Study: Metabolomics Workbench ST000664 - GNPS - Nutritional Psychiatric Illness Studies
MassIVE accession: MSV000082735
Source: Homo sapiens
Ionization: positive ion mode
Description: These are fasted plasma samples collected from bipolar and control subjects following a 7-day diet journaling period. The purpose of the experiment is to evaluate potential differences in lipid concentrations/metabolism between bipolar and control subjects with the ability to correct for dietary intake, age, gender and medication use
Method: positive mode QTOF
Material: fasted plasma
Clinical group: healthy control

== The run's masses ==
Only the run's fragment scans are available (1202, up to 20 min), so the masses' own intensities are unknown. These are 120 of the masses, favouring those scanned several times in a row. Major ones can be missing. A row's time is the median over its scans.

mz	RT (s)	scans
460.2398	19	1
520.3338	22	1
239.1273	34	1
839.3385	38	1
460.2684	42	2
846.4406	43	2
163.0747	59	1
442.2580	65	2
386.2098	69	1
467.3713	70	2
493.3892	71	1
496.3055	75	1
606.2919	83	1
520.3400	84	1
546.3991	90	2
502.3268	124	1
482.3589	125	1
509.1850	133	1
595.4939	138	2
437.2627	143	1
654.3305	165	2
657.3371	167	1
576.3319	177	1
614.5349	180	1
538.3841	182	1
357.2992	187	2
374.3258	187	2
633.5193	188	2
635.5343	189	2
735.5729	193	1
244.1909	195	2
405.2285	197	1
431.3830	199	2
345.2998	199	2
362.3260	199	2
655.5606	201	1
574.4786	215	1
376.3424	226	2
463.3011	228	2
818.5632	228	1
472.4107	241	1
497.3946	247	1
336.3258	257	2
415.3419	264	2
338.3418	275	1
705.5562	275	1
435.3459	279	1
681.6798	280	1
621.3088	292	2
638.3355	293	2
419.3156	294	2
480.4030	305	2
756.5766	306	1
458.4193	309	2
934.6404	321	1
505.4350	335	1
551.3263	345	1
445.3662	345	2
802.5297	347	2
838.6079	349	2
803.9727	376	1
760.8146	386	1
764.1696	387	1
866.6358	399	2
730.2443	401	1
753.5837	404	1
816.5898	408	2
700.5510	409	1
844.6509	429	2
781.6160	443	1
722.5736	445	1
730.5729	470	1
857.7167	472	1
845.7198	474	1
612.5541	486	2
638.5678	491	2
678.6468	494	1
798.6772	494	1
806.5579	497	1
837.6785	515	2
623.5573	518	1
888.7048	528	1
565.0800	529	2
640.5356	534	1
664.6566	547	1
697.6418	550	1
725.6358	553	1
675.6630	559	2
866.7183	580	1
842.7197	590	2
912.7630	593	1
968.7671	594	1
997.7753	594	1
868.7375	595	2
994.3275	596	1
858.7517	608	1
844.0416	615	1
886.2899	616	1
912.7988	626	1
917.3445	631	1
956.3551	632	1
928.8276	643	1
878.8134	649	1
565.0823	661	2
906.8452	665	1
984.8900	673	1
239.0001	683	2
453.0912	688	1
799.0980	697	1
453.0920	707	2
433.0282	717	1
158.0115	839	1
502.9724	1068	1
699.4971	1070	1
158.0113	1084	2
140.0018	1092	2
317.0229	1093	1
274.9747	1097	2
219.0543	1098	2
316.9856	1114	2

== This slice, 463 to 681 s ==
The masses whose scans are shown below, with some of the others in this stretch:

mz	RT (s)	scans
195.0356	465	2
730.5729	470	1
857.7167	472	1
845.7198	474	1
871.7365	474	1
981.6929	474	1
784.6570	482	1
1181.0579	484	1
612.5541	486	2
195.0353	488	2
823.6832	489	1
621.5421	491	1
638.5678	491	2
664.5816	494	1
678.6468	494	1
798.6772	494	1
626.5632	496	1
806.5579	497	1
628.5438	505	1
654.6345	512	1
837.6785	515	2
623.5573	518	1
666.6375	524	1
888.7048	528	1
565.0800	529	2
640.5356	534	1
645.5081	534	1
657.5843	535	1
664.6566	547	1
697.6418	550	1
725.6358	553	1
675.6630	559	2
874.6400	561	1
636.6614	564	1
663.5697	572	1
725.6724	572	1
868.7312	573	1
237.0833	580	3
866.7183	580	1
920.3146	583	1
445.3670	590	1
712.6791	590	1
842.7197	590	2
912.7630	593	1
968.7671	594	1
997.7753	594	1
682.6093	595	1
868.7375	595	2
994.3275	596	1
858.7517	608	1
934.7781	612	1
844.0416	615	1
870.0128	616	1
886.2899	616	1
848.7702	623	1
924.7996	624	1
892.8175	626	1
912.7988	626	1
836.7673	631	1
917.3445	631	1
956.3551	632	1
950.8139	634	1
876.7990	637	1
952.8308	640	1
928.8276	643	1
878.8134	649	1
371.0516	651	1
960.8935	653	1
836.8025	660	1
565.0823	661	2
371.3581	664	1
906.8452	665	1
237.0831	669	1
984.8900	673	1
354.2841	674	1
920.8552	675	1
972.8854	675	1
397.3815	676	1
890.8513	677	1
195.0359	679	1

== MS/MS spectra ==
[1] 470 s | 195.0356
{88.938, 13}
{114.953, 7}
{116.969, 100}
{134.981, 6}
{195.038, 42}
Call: Likely inorganic or metal-containing ion. (p = 0.80)

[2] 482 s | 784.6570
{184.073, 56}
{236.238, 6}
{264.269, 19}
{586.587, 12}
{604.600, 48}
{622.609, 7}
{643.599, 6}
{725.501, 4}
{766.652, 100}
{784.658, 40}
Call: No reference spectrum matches. No confident formula. Losses from the precursor: H2O to 766.652, C6H12O6 to 604.600.

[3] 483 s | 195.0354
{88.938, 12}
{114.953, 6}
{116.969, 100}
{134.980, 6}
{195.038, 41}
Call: Likely inorganic or metal-containing ion. (p = 0.80)

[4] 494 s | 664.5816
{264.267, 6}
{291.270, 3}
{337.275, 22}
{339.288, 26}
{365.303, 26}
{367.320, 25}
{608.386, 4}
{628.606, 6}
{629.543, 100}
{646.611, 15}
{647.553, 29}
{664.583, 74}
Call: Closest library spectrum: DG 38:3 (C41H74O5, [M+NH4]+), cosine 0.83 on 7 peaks; too weak to name it. Tentative formulas, best first: C39H79NNaO5+ 0.27.

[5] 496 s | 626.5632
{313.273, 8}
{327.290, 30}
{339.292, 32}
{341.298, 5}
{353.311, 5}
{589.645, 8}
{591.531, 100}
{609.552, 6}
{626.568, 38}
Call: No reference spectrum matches. Tentative formulas, best first: C40H72N3O2+ 0.45. Losses from the precursor: H2O + NH3 to 591.531.

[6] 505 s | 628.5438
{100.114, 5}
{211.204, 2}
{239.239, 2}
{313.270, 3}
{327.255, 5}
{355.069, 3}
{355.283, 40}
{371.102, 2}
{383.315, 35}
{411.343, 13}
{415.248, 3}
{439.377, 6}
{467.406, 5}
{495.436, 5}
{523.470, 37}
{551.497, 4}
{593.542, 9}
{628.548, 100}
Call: Tentative composition C37H74NO6+. A better scan would help confirm this. (p = 0.81).
Fragment ions:
239.239 = C16H31O+
327.255 = C19H35O4+
355.283 = C21H39O4+
383.315 = C23H43O4+
439.377 = C27H51O4+
628.548 = C37H74NO6+ (precursor)

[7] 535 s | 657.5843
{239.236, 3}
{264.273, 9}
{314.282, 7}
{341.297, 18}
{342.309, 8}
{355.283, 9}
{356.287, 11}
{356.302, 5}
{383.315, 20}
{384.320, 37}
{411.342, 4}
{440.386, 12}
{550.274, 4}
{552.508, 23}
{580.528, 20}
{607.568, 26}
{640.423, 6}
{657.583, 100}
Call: Ion formula C39H78NO6+; adduct and structure open. The selected precursor is its M+1 isotope peak.

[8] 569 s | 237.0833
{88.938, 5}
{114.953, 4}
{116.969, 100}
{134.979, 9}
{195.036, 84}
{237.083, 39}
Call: Likely inorganic or metal-containing ion. (p = 0.93)

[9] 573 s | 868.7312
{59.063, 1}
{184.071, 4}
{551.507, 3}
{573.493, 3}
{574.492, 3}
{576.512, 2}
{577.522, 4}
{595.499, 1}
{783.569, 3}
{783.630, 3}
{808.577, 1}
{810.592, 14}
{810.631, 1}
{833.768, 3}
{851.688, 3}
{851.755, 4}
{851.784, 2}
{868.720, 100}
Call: Tentative composition C55H98NO6+.

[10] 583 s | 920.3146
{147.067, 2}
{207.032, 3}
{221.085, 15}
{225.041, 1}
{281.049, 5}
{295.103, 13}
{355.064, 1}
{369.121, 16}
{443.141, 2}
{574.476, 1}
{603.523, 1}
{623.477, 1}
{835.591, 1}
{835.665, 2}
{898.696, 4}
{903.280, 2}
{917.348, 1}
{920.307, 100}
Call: Likely siloxane background ion. (p = 0.95)

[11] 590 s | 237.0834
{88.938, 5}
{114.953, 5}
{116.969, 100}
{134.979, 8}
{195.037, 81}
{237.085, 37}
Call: Likely inorganic or metal-containing ion. (p = 0.93)

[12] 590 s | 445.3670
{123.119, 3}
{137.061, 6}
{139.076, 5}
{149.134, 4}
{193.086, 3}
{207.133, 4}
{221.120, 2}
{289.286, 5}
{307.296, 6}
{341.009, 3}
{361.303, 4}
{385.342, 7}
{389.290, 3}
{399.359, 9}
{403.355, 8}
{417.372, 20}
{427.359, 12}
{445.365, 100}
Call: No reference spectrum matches. No confident formula. Losses from the precursor: H2O to 427.359. Small ions: 149.134 C11H17+.

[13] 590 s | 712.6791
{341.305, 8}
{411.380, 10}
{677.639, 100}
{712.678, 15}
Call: Ion formula C44H90NO5+; adduct and structure open.

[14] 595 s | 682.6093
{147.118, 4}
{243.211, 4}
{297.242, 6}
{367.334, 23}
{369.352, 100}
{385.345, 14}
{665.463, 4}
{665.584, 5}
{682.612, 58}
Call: Lipid CE 18:2;O (C45H76O3, [M+NH4]+); chains and positions are not fixed. A better scan would help confirm this. (p = 0.91).
Fragment ions:
297.242 = C18H33O3+
369.352 = C27H45+
682.612 = C45H80NO3+ (precursor)

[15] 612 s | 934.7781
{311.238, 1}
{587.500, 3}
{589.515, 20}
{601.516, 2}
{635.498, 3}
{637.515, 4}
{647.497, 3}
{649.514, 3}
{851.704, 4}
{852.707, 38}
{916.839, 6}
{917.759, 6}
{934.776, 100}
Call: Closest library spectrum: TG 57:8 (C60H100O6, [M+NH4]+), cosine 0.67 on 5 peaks; too weak to name it. No confident formula. Losses from the precursor: NH3 to 917.759.

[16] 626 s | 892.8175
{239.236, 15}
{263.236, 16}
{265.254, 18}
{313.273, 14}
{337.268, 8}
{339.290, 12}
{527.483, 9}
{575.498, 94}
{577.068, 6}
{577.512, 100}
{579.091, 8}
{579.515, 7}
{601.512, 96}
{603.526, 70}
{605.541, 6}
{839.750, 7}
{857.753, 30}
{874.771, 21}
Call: Tentative composition C56H108NO6+. The selected precursor is its M+2 isotope peak. (p = 0.58)

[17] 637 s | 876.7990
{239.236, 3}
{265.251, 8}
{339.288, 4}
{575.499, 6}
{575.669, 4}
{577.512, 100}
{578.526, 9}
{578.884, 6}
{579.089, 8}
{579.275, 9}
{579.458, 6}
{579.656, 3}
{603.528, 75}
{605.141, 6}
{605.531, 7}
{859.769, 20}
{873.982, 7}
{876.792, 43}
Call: Ion formula C55H106NO6+; adduct and structure open. (p = 0.98). Likely class: Glycerolipids. A better scan would help confirm this.
Fragment ions:
577.512 = C36H67NO4+•
603.528 = C38H69NO4+•

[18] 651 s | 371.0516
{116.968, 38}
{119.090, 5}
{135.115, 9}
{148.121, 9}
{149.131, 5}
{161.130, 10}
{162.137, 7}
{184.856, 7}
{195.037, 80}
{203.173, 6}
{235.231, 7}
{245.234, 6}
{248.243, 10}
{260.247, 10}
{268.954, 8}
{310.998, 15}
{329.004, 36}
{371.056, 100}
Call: Likely metal adduct ion. A better scan would help confirm this. (p = 0.69)

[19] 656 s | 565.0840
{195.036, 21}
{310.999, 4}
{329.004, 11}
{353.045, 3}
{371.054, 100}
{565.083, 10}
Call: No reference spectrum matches. Tentative formulas, best first: C16H27N2O16P2+ 0.14.

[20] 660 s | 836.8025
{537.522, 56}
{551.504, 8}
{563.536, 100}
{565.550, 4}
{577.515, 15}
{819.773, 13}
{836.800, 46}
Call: Tentative composition C53H106NO5+. A better scan would help confirm this.

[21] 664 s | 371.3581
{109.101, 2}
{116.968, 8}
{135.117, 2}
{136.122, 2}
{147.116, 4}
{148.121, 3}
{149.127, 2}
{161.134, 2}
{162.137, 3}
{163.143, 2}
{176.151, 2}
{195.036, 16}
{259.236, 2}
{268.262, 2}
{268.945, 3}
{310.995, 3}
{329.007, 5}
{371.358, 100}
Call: Tentative composition C27H45+. The selected precursor is its M+2 isotope peak.

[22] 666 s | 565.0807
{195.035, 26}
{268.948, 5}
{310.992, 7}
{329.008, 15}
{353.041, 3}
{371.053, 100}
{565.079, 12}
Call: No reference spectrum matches. Tentative formulas, best first: C16H27N2O16P2+ 0.10.

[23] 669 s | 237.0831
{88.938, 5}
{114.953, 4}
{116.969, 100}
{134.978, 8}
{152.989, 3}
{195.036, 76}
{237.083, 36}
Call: Likely inorganic or metal-containing ion. (p = 0.93)

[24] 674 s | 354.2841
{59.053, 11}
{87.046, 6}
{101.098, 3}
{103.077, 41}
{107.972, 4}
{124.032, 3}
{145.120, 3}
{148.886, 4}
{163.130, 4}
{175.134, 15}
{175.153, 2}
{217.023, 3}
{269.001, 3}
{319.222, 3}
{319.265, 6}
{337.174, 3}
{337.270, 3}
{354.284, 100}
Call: C17H40NO6+; most likely C17H36O6 as [M+NH4]+. No structure assigned. A better scan would help confirm this. (p = 0.84).
Fragment ions:
101.098 = C6H13O+
103.077 = C5H11O2+
175.134 = C9H19O3+
354.284 = C17H40NO6+ (precursor)
Structure candidates for C17H36O6 [M+NH4]+, most likely first:
CCCCOCCOCCOCOCCOCCOCCCC 0.34
not listed 0.66

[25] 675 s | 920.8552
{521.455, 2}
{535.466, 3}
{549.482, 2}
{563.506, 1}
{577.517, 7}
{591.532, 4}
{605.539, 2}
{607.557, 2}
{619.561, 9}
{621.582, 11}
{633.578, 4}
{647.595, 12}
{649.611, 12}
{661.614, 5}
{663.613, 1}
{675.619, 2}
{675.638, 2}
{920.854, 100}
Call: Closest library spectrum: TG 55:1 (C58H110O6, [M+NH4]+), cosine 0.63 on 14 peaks; too weak to name it. No confident formula.

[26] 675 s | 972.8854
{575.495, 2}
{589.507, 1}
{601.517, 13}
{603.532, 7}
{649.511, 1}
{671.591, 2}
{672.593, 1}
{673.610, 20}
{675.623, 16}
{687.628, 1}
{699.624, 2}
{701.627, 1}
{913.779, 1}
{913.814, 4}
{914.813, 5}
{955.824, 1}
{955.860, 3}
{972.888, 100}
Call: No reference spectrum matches. No confident formula. Losses from the precursor: NH3 to 955.860, C3H9N to 913.814.

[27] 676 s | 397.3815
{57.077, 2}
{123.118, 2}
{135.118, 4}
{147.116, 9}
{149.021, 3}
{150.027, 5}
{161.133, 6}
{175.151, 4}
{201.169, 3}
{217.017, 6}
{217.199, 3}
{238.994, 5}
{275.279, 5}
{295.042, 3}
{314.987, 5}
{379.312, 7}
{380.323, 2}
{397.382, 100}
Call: Tentative composition C29H49+.

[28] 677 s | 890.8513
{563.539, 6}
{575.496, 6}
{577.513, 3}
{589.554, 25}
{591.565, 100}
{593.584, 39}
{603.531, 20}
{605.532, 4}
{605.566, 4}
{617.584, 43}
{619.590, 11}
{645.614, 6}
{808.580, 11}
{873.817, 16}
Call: Tentative composition C57H112NO5+. Another ion of the same compound would help confirm this.

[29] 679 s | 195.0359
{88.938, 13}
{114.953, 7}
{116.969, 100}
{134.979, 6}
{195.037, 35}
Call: Likely inorganic or metal-containing ion. (p = 0.80)

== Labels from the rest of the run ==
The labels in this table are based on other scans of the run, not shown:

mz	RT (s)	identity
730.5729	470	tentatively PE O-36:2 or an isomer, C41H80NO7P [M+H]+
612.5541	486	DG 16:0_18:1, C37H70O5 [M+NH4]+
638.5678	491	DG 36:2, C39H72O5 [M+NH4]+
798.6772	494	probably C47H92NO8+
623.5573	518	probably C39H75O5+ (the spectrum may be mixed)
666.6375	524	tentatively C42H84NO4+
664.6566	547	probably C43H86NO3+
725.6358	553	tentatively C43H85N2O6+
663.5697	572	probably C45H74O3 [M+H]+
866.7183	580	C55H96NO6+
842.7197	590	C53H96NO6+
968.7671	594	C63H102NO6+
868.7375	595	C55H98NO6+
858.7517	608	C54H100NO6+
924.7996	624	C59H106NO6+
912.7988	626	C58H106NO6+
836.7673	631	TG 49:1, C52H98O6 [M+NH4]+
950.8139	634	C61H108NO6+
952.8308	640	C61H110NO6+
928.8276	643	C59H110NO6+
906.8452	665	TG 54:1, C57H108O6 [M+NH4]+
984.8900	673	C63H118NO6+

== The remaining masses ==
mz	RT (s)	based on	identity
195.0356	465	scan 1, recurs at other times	probably an inorganic or metal-containing ion (perhaps background, or a peak's tail)
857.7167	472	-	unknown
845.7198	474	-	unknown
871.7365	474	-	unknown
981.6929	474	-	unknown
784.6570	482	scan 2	unknown
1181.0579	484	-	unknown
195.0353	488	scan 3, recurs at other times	probably an inorganic or metal-containing ion (perhaps background, or a peak's tail)
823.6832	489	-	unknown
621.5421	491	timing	probably [M+H]+ of the molecule that gives 638.5678 (DG 36:2)
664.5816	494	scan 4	unknown
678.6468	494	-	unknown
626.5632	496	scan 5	unknown
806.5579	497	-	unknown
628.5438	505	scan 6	tentatively C37H74NO6+
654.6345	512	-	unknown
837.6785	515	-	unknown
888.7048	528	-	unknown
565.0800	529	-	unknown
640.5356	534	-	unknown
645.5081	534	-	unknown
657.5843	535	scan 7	perhaps an isotope peak of C39H78NO6+
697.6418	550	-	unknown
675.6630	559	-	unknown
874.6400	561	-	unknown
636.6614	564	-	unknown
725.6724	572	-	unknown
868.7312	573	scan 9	tentatively C55H98NO6+
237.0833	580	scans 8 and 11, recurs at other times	probably an inorganic or metal-containing ion (perhaps background, or a peak's tail)
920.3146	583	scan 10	probably a siloxane background ion
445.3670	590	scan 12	unknown
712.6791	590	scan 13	probably C44H90NO5+
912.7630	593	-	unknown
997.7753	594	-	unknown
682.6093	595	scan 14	likely CE 18:2;O, C45H76O3 [M+NH4]+
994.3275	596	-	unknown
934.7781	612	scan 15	unknown
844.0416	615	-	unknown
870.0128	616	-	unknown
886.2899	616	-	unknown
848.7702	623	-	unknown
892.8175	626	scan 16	perhaps an isotope peak of C56H108NO6+
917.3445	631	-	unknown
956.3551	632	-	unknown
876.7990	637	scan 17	probably C55H106NO6+
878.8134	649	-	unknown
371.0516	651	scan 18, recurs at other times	probably a metal adduct ion (perhaps background, or a peak's tail)
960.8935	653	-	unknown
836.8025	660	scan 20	tentatively C53H106NO5+
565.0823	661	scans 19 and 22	unknown
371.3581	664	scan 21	perhaps an isotope peak of C27H45+
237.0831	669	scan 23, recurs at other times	probably an inorganic or metal-containing ion (perhaps background, or a peak's tail)
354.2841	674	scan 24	probably C17H36O6 [M+NH4]+
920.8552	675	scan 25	unknown
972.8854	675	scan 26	unknown
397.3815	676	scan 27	tentatively C29H49+
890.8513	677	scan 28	tentatively C57H112NO5+
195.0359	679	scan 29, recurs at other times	probably an inorganic or metal-containing ion (perhaps background, or a peak's tail)

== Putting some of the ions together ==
- At 491 s, 2 masses probably come from one molecule, DG 36:2 (C39H72O5): 638.5678 [M+NH4]+ and 621.5421 [M+H]+.